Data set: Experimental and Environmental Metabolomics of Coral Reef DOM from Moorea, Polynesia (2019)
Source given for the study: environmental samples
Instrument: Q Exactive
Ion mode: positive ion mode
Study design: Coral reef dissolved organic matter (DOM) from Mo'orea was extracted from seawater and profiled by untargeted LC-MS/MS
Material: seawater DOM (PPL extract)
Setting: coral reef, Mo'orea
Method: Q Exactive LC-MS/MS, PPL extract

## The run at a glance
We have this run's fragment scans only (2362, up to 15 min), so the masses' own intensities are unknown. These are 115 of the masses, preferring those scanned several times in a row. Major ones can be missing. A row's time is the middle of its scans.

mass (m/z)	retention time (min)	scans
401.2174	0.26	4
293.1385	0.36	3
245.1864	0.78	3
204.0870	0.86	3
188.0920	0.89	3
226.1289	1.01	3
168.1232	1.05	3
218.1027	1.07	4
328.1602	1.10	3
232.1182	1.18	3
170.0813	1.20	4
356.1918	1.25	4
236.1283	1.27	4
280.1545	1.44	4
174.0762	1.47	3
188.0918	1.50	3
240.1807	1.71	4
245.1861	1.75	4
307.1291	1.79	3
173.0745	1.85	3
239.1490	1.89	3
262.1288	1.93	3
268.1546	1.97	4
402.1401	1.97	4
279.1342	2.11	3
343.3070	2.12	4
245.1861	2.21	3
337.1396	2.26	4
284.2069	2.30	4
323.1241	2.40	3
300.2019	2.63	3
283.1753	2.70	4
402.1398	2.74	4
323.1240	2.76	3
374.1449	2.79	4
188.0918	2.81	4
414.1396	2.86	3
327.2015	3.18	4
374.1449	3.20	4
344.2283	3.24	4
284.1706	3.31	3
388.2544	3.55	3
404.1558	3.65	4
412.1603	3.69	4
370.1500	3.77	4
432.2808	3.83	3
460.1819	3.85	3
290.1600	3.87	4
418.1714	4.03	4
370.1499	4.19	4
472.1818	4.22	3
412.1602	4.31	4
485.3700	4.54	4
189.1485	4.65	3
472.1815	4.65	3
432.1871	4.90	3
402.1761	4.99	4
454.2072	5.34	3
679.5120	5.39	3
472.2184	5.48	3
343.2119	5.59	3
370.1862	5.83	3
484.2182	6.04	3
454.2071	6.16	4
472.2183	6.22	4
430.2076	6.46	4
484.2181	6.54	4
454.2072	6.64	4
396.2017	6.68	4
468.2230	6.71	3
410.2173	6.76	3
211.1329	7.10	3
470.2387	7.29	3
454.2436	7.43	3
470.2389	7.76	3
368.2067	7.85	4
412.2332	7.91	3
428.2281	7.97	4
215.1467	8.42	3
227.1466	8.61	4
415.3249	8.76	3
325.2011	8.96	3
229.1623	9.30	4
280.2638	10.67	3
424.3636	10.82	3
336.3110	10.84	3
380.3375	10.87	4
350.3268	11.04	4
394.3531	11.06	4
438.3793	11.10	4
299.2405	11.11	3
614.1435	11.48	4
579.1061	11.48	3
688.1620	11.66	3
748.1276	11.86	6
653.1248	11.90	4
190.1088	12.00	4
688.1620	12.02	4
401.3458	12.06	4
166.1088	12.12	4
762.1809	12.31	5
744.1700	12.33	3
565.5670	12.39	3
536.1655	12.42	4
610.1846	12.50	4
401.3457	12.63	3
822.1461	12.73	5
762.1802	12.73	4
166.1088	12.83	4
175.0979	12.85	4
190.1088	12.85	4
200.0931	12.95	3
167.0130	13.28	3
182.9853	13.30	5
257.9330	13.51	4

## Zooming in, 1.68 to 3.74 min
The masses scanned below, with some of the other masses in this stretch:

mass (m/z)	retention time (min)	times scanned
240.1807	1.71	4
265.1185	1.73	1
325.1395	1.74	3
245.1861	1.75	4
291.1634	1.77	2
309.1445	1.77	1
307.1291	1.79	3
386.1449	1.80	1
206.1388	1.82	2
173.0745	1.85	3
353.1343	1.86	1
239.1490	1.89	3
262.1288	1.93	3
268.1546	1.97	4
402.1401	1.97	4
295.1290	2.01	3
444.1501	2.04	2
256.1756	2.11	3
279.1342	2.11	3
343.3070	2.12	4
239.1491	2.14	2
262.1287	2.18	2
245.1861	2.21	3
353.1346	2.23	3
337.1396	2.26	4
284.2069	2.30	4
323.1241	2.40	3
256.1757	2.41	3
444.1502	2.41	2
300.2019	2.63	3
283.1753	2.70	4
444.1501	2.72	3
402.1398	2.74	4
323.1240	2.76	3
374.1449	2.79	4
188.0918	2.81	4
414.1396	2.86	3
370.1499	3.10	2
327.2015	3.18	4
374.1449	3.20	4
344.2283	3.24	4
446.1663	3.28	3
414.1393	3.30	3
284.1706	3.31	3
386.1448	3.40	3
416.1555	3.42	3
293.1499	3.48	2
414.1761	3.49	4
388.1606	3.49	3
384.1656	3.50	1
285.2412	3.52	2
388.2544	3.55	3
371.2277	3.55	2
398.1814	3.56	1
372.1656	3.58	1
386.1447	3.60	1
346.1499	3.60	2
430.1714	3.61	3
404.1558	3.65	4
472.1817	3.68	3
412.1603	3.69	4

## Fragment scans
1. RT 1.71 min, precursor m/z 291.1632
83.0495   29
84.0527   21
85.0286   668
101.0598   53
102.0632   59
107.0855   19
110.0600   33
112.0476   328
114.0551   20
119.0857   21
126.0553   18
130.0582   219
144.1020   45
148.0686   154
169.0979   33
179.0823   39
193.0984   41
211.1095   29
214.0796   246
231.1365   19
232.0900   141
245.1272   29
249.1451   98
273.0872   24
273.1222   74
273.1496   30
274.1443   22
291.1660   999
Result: Best ion formula, uncertain: C13H24NO6+. What was isolated is the M+1 isotope of that ion.

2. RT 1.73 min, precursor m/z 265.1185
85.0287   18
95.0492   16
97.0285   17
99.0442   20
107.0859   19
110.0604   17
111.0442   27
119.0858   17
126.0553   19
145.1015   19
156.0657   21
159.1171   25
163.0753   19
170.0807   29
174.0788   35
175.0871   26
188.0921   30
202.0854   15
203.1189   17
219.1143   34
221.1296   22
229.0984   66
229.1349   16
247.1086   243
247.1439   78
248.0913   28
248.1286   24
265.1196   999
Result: Composition C13H17N2O4+; not identified further. A better scan would help confirm this. Confidence 0.93.
Fragment ions: 265.1196: C13H17N2O4+ (precursor); 248.0913: C13H14NO4+ (NH3 lost); 247.1086: C13H15N2O3+ (H2O lost); 229.0984: C13H13N2O2+ (2 H2O lost); 221.1296: C12H17N2O2+ (CO2 lost); 203.1189: C12H15N2O+ (CH2O3 lost); 188.0921: C8H14NO4+ (C5H3N lost); 175.0871: C10H11N2O+ (C3H6O3 lost); 174.0788: C10H10N2O+•; 170.0807: C8H12NO3+ (C5H5NO lost); 163.0753: C10H11O2+ (C3H6N2O2 lost); 159.1171: C12H15+ (CH2N2O4 lost); 156.0657: C7H10NO3+ (C6H7NO lost); 145.1015: C11H13+ (C2H4N2O4 lost); 126.0553: C6H8NO2+ (C7H9NO2 lost); 119.0858: C9H11+ (C4H6N2O4 lost); 111.0442: C6H7O2+ (C7H10N2O2 lost); 110.0604: C6H8NO+ (C7H9NO3 lost); 107.0859: C8H11+ (C5H6N2O4 lost); 99.0442: C5H7O2+ (C8H10N2O2 lost); 97.0285: C5H5O2+ (C8H12N2O2 lost); 95.0492: C6H7O+ (C7H10N2O3 lost); 85.0287: C4H5O2+ (C9H12N2O2 lost)

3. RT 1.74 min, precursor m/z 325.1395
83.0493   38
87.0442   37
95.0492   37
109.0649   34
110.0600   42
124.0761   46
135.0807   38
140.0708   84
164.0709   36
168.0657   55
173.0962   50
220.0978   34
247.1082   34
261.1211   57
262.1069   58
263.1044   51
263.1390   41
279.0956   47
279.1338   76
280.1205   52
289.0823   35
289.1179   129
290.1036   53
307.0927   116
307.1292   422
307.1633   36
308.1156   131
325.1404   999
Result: C15H21N2O6+; most likely C15H20N2O6 as [M+H]+. No structure assigned. Confidence 0.86.
Fragment ions: 325.1404: C15H21N2O6+ (precursor); 307.1292: C15H19N2O5+ (H2O lost); 290.1036: C15H16NO5+ (H2O + NH3 lost); 289.1179: C15H17N2O4+ (2 H2O lost); 279.1338: C14H19N2O4+ (CH2O2 lost); 263.1390: C14H19N2O3+ (CH2O3 lost); 262.1069: C14H16NO4+ (CH5NO2 lost); 247.1082: C13H15N2O3+ (C2H6O3 lost); 220.0978: C12H14NO3+ (C3H7NO3 lost); 173.0962: C12H13O+ (C3H8N2O5 lost); 168.0657: C8H10NO3+ (C7H11NO3 lost); 164.0709: C9H10NO2+ (C6H11NO4 lost); 140.0708: C7H10NO2+ (C8H11NO4 lost); 135.0807: C9H11O+ (C6H10N2O5 lost); 124.0761: C7H10NO+; 110.0600: C6H8NO+; 109.0649: C7H9O+; 95.0492: C6H7O+; 87.0442: C4H7O2+; 83.0493: C5H7O+

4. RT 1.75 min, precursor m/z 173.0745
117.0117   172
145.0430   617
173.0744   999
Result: C7H13N2OS+; most likely C7H12N2OS as [M+H]+. No structure assigned. Confidence 0.95.
Fragment ions: 173.0744: C7H13N2OS+ (precursor); 145.0430: C5H9N2OS+ (C2H4 lost); 117.0117: C3H5N2OS+ (C4H8 lost)

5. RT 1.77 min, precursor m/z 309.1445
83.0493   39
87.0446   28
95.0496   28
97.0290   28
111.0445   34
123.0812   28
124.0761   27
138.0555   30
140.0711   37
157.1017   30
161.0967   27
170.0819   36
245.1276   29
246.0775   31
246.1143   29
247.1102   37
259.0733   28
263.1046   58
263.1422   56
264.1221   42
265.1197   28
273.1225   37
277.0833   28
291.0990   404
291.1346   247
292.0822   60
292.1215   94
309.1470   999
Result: Neutral losses: H2O to 291.1346, CH3NO to 264.1221. Fragments with one fitting formula: 170.0819 C8H12NO3+, 157.1017 C12H13+, 140.0711 C7H10NO2+, 138.0555 C7H8NO2+, 124.0761 C7H10NO+, 123.0812 C8H11O+, 111.0445 C6H7O2+, 97.0290 C5H5O2+, 95.0496 C6H7O+, 87.0446 C4H7O2+, 83.0493 C5H7O+.

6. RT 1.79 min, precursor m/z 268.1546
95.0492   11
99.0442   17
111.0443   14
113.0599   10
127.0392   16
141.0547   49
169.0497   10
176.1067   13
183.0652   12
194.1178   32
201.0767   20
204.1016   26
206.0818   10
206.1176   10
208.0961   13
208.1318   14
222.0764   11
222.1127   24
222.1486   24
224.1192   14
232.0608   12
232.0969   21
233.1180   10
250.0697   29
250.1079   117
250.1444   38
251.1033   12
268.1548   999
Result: C14H22NO4+; most likely C14H21NO4 as [M+H]+. No structure assigned. Confidence 0.79.
Fragment ions: 268.1548: C14H22NO4+ (precursor); 250.1444: C14H20NO3+ (H2O lost); 233.1180: C14H17O3+ (H2O + NH3 lost); 222.1486: C13H20NO2+ (CH2O2 lost); 222.1127: C12H16NO3+ (C2H6O lost); 208.0961: C11H14NO3+ (C3H8O lost); 206.1176: C12H16NO2+ (C2H6O2 lost); 206.0818: C11H12NO3+; 204.1016: C12H14NO2+; 194.1178: C11H16NO2+ (C3H6O2 lost); 183.0652: C9H11O4+ (C5H11N lost); 176.1067: C11H14NO+ (C3H8O3 lost); 169.0497: C8H9O4+ (C6H13N lost); 141.0547: C7H9O3+ (C7H13NO lost); 127.0392: C6H7O3+ (C8H15NO lost); 113.0599: C6H9O2+ (C8H13NO2 lost); 111.0443: C6H7O2+ (C8H15NO2 lost); 99.0442: C5H7O2+ (C9H15NO2 lost); 95.0492: C6H7O+ (C8H15NO3 lost)

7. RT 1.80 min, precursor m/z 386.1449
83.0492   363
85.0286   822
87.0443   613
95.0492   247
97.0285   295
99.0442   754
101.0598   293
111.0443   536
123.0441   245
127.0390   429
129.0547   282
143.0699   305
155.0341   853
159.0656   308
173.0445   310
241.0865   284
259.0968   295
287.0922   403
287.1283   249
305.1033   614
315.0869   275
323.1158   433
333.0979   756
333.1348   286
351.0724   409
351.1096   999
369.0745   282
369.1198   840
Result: Composition C17H24NO9+; not identified further. Confidence 1.00.
Fragment ions: 369.1198: C17H21O9+ (NH3 lost); 333.0979: C17H17O7+ (2 H2O + NH3 lost); 315.0869: C17H15O6+; 305.1033: C16H17O6+; 287.0922: C16H15O5+; 259.0968: C15H15O4+; 241.0865: C15H13O3+; 173.0445: C7H9O5+; 159.0656: C7H11O4+; 155.0341: C7H7O4+; 143.0699: C7H11O3+; 129.0547: C6H9O3+; 127.0390: C6H7O3+; 123.0441: C7H7O2+; 111.0443: C6H7O2+; 101.0598: C5H9O2+; 99.0442: C5H7O2+; 97.0285: C5H5O2+; 95.0492: C6H7O+; 87.0443: C4H7O2+; 85.0286: C4H5O2+; 83.0492: C5H7O+

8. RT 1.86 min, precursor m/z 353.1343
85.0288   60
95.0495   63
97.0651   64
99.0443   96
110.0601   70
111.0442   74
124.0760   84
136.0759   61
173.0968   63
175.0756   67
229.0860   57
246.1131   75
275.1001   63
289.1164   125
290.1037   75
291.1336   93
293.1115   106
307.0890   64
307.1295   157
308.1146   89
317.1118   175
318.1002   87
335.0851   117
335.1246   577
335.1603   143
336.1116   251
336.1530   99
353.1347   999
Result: Best ion formula, uncertain: C16H21N2O7+. Confidence 0.60.
Fragment ions: 353.1347: C16H21N2O7+ (precursor); 335.1246: C16H19N2O6+ (H2O lost); 308.1146: C15H18NO6+ (CH3NO lost); 307.1295: C15H19N2O5+ (CH2O2 lost); 291.1336: C15H19N2O4+ (CH2O3 lost); 290.1037: C15H16NO5+ (CH5NO2 lost); 289.1164: C12H19NO7+•; 275.1001: C11H17NO7+•; 246.1131: C14H16NO3+ (C2H5NO4 lost); 229.0860: C14H13O3+ (C2H8N2O4 lost); 175.0756: C11H11O2+ (C5H10N2O5 lost); 173.0968: C12H13O+ (C4H8N2O6 lost); 136.0759: C8H10NO+; 124.0760: C7H10NO+; 111.0442: C6H7O2+; 110.0601: C6H8NO+; 99.0443: C5H7O2+; 97.0651: C6H9O+; 95.0495: C6H7O+; 85.0288: C4H5O2+

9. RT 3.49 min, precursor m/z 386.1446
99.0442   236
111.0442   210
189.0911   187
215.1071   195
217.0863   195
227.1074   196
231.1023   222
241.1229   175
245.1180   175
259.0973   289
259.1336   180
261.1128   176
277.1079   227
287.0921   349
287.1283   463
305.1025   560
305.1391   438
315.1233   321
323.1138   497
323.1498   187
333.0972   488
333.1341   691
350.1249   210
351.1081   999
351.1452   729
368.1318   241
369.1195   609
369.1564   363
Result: Composition C17H24NO9+; not identified further. Confidence 1.00.
Fragment ions: 369.1195: C17H21O9+ (NH3 lost); 351.1081: C17H19O8+ (H2O + NH3 lost); 350.1249: C17H20NO7+ (2 H2O lost); 333.0972: C17H17O7+ (2 H2O + NH3 lost); 323.1138: C16H19O7+ (CH5NO2 lost); 305.1025: C16H17O6+; 287.0921: C16H15O5+; 277.1079: C15H17O5+ (C2H7NO4 lost); 261.1128: C15H17O4+ (C2H7NO5 lost); 259.1336: C16H19O3+ (CH5NO6 lost); 259.0973: C15H15O4+; 245.1180: C15H17O3+ (C2H7NO6 lost); 241.1229: C16H17O2+; 231.1023: C14H15O3+ (C3H9NO6 lost); 227.1074: C15H15O2+; 217.0863: C13H13O3+ (C4H11NO6 lost); 215.1071: C14H15O2+ (C3H9NO7 lost); 189.0911: C12H13O2+ (C5H11NO7 lost); 111.0442: C6H7O2+; 99.0442: C5H7O2+

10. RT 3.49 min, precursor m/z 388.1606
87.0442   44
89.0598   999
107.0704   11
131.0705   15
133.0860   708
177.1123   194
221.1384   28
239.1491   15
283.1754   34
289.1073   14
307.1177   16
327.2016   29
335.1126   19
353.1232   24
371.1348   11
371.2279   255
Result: C17H26NO9+; most likely C17H22O9 as [M+NH4]+. No structure assigned. Confidence 0.87.
Fragment ions: 177.1123: C8H17O4+; 133.0860: C6H13O3+; 89.0598: C4H9O2+; 87.0442: C4H7O2+

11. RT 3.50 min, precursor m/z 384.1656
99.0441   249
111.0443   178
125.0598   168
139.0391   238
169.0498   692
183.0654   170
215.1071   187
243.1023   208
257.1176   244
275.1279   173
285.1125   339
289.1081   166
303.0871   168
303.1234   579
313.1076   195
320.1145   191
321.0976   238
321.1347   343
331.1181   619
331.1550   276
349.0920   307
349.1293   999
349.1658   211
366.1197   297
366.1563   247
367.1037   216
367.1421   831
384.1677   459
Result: Composition C18H26NO8+; not identified further. Confidence 1.00.
Fragment ions: 384.1677: C18H26NO8+ (precursor); 366.1563: C18H24NO7+ (H2O lost); 349.1293: C18H21O7+ (H2O + NH3 lost); 331.1181: C18H19O6+ (2 H2O + NH3 lost); 321.1347: C17H21O6+ (CH5NO2 lost); 321.0976: C16H17O7+; 320.1145: C16H18NO6+; 313.1076: C18H17O5+; 303.1234: C17H19O5+; 303.0871: C16H15O6+; 289.1081: C16H17O5+; 285.1125: C17H17O4+; 275.1279: C16H19O4+ (C2H7NO4 lost); 257.1176: C16H17O3+; 243.1023: C15H15O3+; 215.1071: C14H15O2+ (C4H11NO6 lost); 183.0654: C9H11O4+; 169.0498: C8H9O4+; 139.0391: C7H7O3+; 125.0598: C7H9O2+; 111.0443: C6H7O2+; 99.0441: C5H7O2+

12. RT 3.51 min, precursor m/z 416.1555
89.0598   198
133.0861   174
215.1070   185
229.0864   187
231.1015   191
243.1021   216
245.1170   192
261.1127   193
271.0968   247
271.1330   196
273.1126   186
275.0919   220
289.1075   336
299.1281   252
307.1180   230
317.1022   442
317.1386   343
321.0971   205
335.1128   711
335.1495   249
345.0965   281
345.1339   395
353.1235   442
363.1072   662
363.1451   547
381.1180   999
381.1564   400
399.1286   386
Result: C18H26NO10+; most likely C18H22O10 as [M+NH4]+. No structure assigned. Confidence 0.99.
Fragment ions: 399.1286: C18H23O10+ (NH3 lost); 381.1180: C18H21O9+ (H2O + NH3 lost); 363.1072: C18H19O8+ (2 H2O + NH3 lost); 353.1235: C17H21O8+ (CH5NO2 lost); 345.0965: C18H17O7+; 335.1128: C17H19O7+; 321.0971: C16H17O7+; 317.1022: C17H17O6+; 307.1180: C16H19O6+ (C2H7NO4 lost); 289.1075: C16H17O5+; 275.0919: C15H15O5+; 273.1126: C16H17O4+; 271.1330: C17H19O3+; 271.0968: C16H15O4+; 261.1127: C15H17O4+ (C3H9NO6 lost); 245.1170: C15H17O3+ (C3H9NO7 lost); 243.1021: C15H15O3+; 231.1015: C14H15O3+ (C4H11NO7 lost); 215.1070: C14H15O2+; 133.0861: C6H13O3+; 89.0598: C4H9O2+

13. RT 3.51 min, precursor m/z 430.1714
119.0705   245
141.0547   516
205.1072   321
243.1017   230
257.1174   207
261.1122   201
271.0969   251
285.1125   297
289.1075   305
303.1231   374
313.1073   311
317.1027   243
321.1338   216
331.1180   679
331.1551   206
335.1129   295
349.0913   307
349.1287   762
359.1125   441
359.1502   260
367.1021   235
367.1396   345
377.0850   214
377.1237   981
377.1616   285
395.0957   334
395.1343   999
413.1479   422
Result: C19H28NO10+; most likely C19H24O10 as [M+NH4]+. No structure assigned. Confidence 0.94.
Fragment ions: 395.1343: C19H23O9+ (H2O + NH3 lost); 377.1237: C19H21O8+ (2 H2O + NH3 lost); 367.1396: C18H23O8+ (CH5NO2 lost); 367.1021: C17H19O9+; 359.1125: C19H19O7+; 349.1287: C18H21O7+; 349.0913: C17H17O8+; 335.1129: C17H19O7+; 331.1180: C18H19O6+; 321.1338: C17H21O6+ (C2H7NO4 lost); 317.1027: C17H17O6+; 313.1073: C18H17O5+; 303.1231: C17H19O5+; 289.1075: C16H17O5+; 285.1125: C17H17O4+; 271.0969: C16H15O4+; 261.1122: C15H17O4+ (C4H11NO6 lost); 257.1174: C16H17O3+; 205.1072: C9H17O5+; 141.0547: C7H9O3+; 119.0705: C5H11O3+

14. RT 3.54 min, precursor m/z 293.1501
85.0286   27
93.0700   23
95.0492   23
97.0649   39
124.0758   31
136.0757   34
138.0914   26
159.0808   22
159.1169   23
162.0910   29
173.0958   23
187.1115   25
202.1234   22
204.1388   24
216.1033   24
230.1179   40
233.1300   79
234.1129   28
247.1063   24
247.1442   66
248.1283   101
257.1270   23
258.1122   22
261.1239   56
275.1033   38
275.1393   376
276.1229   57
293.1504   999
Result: Composition C15H21N2O4+; not identified further. Confidence 1.00.
Fragment ions: 293.1504: C15H21N2O4+ (precursor); 276.1229: C15H18NO4+ (NH3 lost); 275.1393: C15H19N2O3+ (H2O lost); 261.1239: C14H17N2O3+ (CH4O lost); 258.1122: C15H16NO3+ (H2O + NH3 lost); 248.1283: C14H18NO3+ (CH3NO lost); 247.1442: C14H19N2O2+ (CH2O2 lost); 234.1129: C13H16NO3+ (C2H5NO lost); 230.1179: C14H16NO2+ (CH5NO2 lost); 204.1388: C13H18NO+ (C2H3NO3 lost); 202.1234: C13H16NO+ (C2H5NO3 lost); 187.1115: C13H15O+ (C2H6N2O3 lost); 173.0958: C12H13O+ (C3H8N2O3 lost); 162.0910: C10H12NO+ (C5H9NO3 lost); 159.1169: C12H15+ (C3H6N2O4 lost); 159.0808: C11H11O+ (C4H10N2O3 lost); 138.0914: C8H12NO+ (C7H9NO3 lost); 136.0757: C8H10NO+ (C7H11NO3 lost); 124.0758: C7H10NO+ (C8H11NO3 lost); 97.0649: C6H9O+ (C9H12N2O3 lost); 95.0492: C6H7O+ (C9H14N2O3 lost); 93.0700: C7H9+; 85.0286: C4H5O2+

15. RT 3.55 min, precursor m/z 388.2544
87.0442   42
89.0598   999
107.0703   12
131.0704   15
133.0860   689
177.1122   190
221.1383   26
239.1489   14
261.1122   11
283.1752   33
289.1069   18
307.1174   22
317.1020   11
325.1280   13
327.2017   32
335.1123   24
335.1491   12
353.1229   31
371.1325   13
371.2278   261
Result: [M+NH4]+ of C16H34O9: Octaethylene glycol, OCCOCCOCCOCCOCCOCCOCCOCCO. Confidence 0.90. Likely class: Organooxygen compounds.
Candidates for C16H34O9 [M+NH4]+, with the chance of each: Octaethylene glycol, OCCOCCOCCOCCOCCOCCOCCOCCO 0.90; not listed 0.10
Fragment ions: 371.2278: C16H35O9+ (NH3 lost); 177.1122: C8H17O4+ (piece *CCOCCOCCOCCO); 133.0860: C6H13O3+ (piece *CCOCCOCCO); 89.0598: C4H9O2+ (piece *CCOCCO); 87.0442: C4H7O2+

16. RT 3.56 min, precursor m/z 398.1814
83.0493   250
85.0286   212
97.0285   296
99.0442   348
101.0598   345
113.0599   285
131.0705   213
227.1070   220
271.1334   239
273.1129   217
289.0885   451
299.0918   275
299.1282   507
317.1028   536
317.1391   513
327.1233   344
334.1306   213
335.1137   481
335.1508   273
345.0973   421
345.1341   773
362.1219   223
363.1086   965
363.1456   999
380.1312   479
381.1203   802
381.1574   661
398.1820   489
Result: C19H28NO8+; most likely C19H24O8 as [M+NH4]+. No structure assigned. Confidence 0.98.
Fragment ions: 398.1820: C19H28NO8+ (precursor); 363.1456: C19H23O7+ (H2O + NH3 lost); 345.1341: C19H21O6+ (2 H2O + NH3 lost); 335.1508: C18H23O6+ (CH5NO2 lost); 335.1137: C17H19O7+; 327.1233: C19H19O5+; 317.1391: C18H21O5+; 317.1028: C17H17O6+; 299.1282: C18H19O4+; 299.0918: C17H15O5+; 273.1129: C16H17O4+; 271.1334: C17H19O3+; 131.0705: C6H11O3+; 113.0599: C6H9O2+; 101.0598: C5H9O2+; 99.0442: C5H7O2+; 97.0285: C5H5O2+; 85.0286: C4H5O2+; 83.0493: C5H7O+

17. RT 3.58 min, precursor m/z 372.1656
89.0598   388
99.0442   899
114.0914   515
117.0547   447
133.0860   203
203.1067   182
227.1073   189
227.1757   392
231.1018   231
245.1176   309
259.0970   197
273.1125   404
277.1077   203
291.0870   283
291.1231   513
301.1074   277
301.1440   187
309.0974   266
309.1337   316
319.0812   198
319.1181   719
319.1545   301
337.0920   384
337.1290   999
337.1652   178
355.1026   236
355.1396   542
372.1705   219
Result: Composition C17H26NO8+; not identified further. Confidence 1.00.
Fragment ions: 355.1396: C17H23O8+ (NH3 lost); 337.1290: C17H21O7+ (H2O + NH3 lost); 319.1181: C17H19O6+ (2 H2O + NH3 lost); 309.1337: C16H21O6+ (CH5NO2 lost); 309.0974: C15H17O7+; 301.1074: C17H17O5+; 291.1231: C16H19O5+; 291.0870: C15H15O6+; 277.1077: C15H17O5+; 273.1125: C16H17O4+; 259.0970: C15H15O4+; 245.1176: C15H17O3+; 231.1018: C14H15O3+; 227.1073: C15H15O2+; 203.1067: C13H15O2+ (C4H11NO6 lost); 133.0860: C6H13O3+; 117.0547: C5H9O3+; 99.0442: C5H7O2+; 89.0598: C4H9O2+

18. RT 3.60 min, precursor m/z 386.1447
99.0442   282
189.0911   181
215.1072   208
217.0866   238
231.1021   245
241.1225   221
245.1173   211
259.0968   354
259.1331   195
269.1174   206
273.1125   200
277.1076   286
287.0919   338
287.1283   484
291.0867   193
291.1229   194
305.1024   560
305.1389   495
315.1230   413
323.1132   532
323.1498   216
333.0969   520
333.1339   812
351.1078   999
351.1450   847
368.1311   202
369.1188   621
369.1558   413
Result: C17H24NO9+; most likely C17H20O9 as [M+NH4]+. No structure assigned. Confidence 0.96.
Fragment ions: 369.1188: C17H21O9+ (NH3 lost); 351.1078: C17H19O8+ (H2O + NH3 lost); 333.0969: C17H17O7+ (2 H2O + NH3 lost); 323.1132: C16H19O7+ (CH5NO2 lost); 305.1024: C16H17O6+; 291.1229: C16H19O5+ (CH5NO4 lost); 291.0867: C15H15O6+; 287.0919: C16H15O5+; 277.1076: C15H17O5+ (C2H7NO4 lost); 273.1125: C16H17O4+; 259.1331: C16H19O3+ (CH5NO6 lost); 259.0968: C15H15O4+; 245.1173: C15H17O3+ (C2H7NO6 lost); 241.1225: C16H17O2+; 231.1021: C14H15O3+ (C3H9NO6 lost); 217.0866: C13H13O3+ (C4H11NO6 lost); 215.1072: C14H15O2+ (C3H9NO7 lost); 189.0911: C12H13O2+ (C5H11NO7 lost); 99.0442: C5H7O2+

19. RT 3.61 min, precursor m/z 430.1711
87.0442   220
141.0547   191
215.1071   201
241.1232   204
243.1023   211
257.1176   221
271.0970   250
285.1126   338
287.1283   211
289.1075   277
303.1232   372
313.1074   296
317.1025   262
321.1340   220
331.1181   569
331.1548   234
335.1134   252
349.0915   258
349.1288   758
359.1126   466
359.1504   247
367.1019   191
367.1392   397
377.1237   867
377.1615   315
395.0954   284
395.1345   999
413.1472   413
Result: C19H28NO10+; most likely C19H24O10 as [M+NH4]+. No structure assigned. Confidence 0.97.
Fragment ions: 395.1345: C19H23O9+ (H2O + NH3 lost); 377.1237: C19H21O8+ (2 H2O + NH3 lost); 367.1392: C18H23O8+ (CH5NO2 lost); 367.1019: C17H19O9+; 359.1126: C19H19O7+; 349.1288: C18H21O7+; 349.0915: C17H17O8+; 335.1134: C17H19O7+; 331.1181: C18H19O6+; 321.1340: C17H21O6+ (C2H7NO4 lost); 317.1025: C17H17O6+; 313.1074: C18H17O5+; 303.1232: C17H19O5+; 289.1075: C16H17O5+; 287.1283: C17H19O4+; 285.1126: C17H17O4+; 271.0970: C16H15O4+; 257.1176: C16H17O3+; 241.1232: C16H17O2+; 215.1071: C14H15O2+; 141.0547: C7H9O3+; 87.0442: C4H7O2+

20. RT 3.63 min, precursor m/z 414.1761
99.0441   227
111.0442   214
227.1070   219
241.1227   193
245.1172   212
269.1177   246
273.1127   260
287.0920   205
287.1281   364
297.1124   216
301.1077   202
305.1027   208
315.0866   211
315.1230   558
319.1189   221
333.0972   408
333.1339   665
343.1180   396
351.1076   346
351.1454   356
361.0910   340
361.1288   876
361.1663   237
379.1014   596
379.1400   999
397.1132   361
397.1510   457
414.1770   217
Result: C19H28NO9+; most likely C19H24O9 as [M+NH4]+. No structure assigned. Confidence 0.98.
Fragment ions: 414.1770: C19H28NO9+ (precursor); 397.1510: C19H25O9+ (NH3 lost); 379.1400: C19H23O8+ (H2O + NH3 lost); 361.1288: C19H21O7+ (2 H2O + NH3 lost); 351.1454: C18H23O7+ (CH5NO2 lost); 351.1076: C17H19O8+; 343.1180: C19H19O6+; 333.1339: C18H21O6+; 333.0972: C17H17O7+; 319.1189: C17H19O6+; 315.1230: C18H19O5+; 315.0866: C17H15O6+; 305.1027: C16H17O6+; 301.1077: C17H17O5+; 297.1124: C18H17O4+; 287.1281: C17H19O4+; 287.0920: C16H15O5+; 273.1127: C16H17O4+; 269.1177: C17H17O3+; 245.1172: C15H17O3+ (C4H11NO6 lost); 241.1227: C16H17O2+; 227.1070: C15H15O2+; 111.0442: C6H7O2+; 99.0441: C5H7O2+

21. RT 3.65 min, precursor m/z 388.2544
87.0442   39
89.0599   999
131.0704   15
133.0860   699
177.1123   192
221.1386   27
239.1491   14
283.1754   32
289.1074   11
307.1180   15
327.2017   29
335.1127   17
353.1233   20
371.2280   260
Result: [M+NH4]+ of C16H34O9: Octaethylene glycol, OCCOCCOCCOCCOCCOCCOCCOCCO. Confidence 0.91. Likely class: Organooxygen compounds.
Candidates for C16H34O9 [M+NH4]+, with the chance of each: Octaethylene glycol, OCCOCCOCCOCCOCCOCCOCCOCCO 0.91; not listed 0.09
Fragment ions: 371.2280: C16H35O9+ (NH3 lost); 177.1123: C8H17O4+ (piece *CCOCCOCCOCCO); 133.0860: C6H13O3+ (piece *CCOCCOCCO); 89.0599: C4H9O2+ (piece *CCOCCO)

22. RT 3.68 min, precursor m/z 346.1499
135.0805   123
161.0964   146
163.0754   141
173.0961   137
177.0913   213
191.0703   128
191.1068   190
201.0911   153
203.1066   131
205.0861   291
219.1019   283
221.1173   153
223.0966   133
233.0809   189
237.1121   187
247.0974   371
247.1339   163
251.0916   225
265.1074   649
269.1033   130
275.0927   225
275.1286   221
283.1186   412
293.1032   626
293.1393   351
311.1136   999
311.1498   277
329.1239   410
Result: C15H24NO8+; most likely C15H20O8 as [M+NH4]+. No structure assigned. Confidence 0.99.
Fragment ions: 329.1239: C15H21O8+ (NH3 lost); 311.1136: C15H19O7+ (H2O + NH3 lost); 293.1032: C15H17O6+ (2 H2O + NH3 lost); 283.1186: C14H19O6+ (CH5NO2 lost); 275.0927: C15H15O5+; 269.1033: C13H17O6+ (C2H7NO2 lost); 265.1074: C14H17O5+; 251.0916: C13H15O5+; 247.0974: C14H15O4+; 237.1121: C13H17O4+ (C2H7NO4 lost); 233.0809: C13H13O4+; 223.0966: C12H15O4+ (C3H9NO4 lost); 221.1173: C13H17O3+ (C2H7NO5 lost); 219.1019: C13H15O3+; 205.0861: C12H13O3+; 203.1066: C13H15O2+; 201.0911: C13H13O2+; 191.1068: C12H15O2+ (C3H9NO6 lost); 177.0913: C11H13O2+ (C4H11NO6 lost); 173.0961: C12H13O+; 163.0754: C10H11O2+ (C5H13NO6 lost); 161.0964: C11H13O+ (C4H11NO7 lost); 135.0805: C9H11O+

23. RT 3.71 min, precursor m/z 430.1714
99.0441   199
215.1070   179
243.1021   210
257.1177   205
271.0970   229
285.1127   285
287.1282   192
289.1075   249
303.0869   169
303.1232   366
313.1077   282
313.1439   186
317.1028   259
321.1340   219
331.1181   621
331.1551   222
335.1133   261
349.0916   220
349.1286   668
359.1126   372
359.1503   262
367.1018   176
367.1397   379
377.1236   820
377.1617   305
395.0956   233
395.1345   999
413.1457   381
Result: C19H28NO10+; most likely C19H24O10 as [M+NH4]+. No structure assigned. Confidence 0.96.
Fragment ions: 413.1457: C19H25O10+ (NH3 lost); 395.1345: C19H23O9+ (H2O + NH3 lost); 377.1236: C19H21O8+ (2 H2O + NH3 lost); 367.1397: C18H23O8+ (CH5NO2 lost); 367.1018: C17H19O9+; 359.1126: C19H19O7+; 349.1286: C18H21O7+; 349.0916: C17H17O8+; 335.1133: C17H19O7+; 331.1181: C18H19O6+; 321.1340: C17H21O6+ (C2H7NO4 lost); 317.1028: C17H17O6+; 313.1077: C18H17O5+; 303.1232: C17H19O5+; 303.0869: C16H15O6+; 289.1075: C16H17O5+; 287.1282: C17H19O4+; 285.1127: C17H17O4+; 271.0970: C16H15O4+; 257.1177: C16H17O3+; 215.1070: C14H15O2+; 99.0441: C5H7O2+

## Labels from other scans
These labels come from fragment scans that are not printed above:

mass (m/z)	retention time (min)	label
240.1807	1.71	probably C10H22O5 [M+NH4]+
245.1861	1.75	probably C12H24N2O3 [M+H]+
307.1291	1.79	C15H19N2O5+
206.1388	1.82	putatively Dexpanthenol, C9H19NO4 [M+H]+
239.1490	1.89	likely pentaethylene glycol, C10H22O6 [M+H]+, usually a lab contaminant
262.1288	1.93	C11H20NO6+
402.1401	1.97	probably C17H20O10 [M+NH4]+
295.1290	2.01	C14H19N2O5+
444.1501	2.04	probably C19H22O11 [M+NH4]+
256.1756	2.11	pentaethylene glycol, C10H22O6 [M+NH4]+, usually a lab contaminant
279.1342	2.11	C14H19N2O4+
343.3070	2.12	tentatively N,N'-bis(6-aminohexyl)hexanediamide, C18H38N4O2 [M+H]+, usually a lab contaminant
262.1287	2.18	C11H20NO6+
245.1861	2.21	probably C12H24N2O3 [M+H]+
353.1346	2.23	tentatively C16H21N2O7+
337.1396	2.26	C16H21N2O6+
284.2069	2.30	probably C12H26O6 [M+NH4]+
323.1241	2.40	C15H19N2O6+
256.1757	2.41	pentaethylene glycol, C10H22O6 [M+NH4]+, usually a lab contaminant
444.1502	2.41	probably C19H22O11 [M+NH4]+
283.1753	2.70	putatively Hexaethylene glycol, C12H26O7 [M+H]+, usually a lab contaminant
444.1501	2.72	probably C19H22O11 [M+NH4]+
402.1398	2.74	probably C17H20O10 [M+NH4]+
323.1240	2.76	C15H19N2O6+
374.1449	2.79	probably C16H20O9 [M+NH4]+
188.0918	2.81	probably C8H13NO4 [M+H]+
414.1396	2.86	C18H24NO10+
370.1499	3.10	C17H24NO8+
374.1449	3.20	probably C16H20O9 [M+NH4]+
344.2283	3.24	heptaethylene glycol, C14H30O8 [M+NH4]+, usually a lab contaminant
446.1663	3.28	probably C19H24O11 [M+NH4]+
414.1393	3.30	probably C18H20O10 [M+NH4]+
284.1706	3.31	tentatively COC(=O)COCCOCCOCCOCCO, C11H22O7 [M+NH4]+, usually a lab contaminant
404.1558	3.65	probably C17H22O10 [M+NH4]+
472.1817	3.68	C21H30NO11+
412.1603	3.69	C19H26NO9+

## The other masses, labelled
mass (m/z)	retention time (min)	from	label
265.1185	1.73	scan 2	probably C13H17N2O4+
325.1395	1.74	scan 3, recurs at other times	probably C15H20N2O6 [M+H]+ (perhaps background, or a peak's tail)
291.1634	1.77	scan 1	perhaps an isotope peak of C13H24NO6+
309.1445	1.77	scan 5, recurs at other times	unknown (perhaps background, or a peak's tail)
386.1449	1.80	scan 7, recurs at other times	C17H24NO9+ (perhaps background, or a peak's tail)
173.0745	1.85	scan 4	probably C7H12N2OS [M+H]+
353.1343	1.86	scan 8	tentatively C16H21N2O7+
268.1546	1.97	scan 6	probably C14H21NO4 [M+H]+
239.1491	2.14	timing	probably [M+H]+ of the molecule that gives 256.1756 (pentaethylene glycol), usually a lab contaminant
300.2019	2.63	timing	probably [M+NH4]+ of the molecule that gives 283.1753 (putatively Hexaethylene glycol), usually a lab contaminant
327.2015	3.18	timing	probably [M+H]+ of the molecule that gives 344.2283 (heptaethylene glycol), usually a lab contaminant
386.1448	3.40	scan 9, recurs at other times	C17H24NO9+ (perhaps background, or a peak's tail)
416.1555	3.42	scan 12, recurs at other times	probably C18H22O10 [M+NH4]+ (perhaps background, or a peak's tail)
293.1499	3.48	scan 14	C15H21N2O4+
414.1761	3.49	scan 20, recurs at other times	probably C19H24O9 [M+NH4]+ (perhaps background, or a peak's tail)
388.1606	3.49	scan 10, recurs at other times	probably C17H22O9 [M+NH4]+ (perhaps background, or a peak's tail)
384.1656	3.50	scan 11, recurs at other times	C18H26NO8+ (perhaps background, or a peak's tail)
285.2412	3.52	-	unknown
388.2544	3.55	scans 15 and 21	Octaethylene glycol, C16H34O9 [M+NH4]+, usually a lab contaminant
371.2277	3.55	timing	probably [M+H]+ of the molecule that gives 388.2544 (Octaethylene glycol), usually a lab contaminant
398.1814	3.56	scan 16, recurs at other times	probably C19H24O8 [M+NH4]+ (perhaps background, or a peak's tail)
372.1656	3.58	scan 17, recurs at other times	C17H26NO8+ (perhaps background, or a peak's tail)
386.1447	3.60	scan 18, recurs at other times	probably C17H20O9 [M+NH4]+ (perhaps background, or a peak's tail)
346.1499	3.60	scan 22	probably C15H20O8 [M+NH4]+
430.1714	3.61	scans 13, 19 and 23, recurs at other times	probably C19H24O10 [M+NH4]+ (perhaps background, or a peak's tail)

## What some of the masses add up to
- At 2.11 min, 2 masses probably come from one molecule, pentaethylene glycol (C10H22O6), usually a lab contaminant: 256.1756 [M+NH4]+ and 239.1491 [M+H]+.
- At 2.70 min, 2 masses probably come from one molecule, putatively Hexaethylene glycol (C12H26O7), usually a lab contaminant: 283.1753 [M+H]+ and 300.2019 [M+NH4]+.
- At 3.24 min, 2 masses probably come from one molecule, heptaethylene glycol (C14H30O8), usually a lab contaminant: 344.2283 [M+NH4]+ and 327.2015 [M+H]+.
- At 3.55 min, 2 masses probably come from one molecule, Octaethylene glycol (C16H34O9), usually a lab contaminant: 388.2544 [M+NH4]+ and 371.2277 [M+H]+.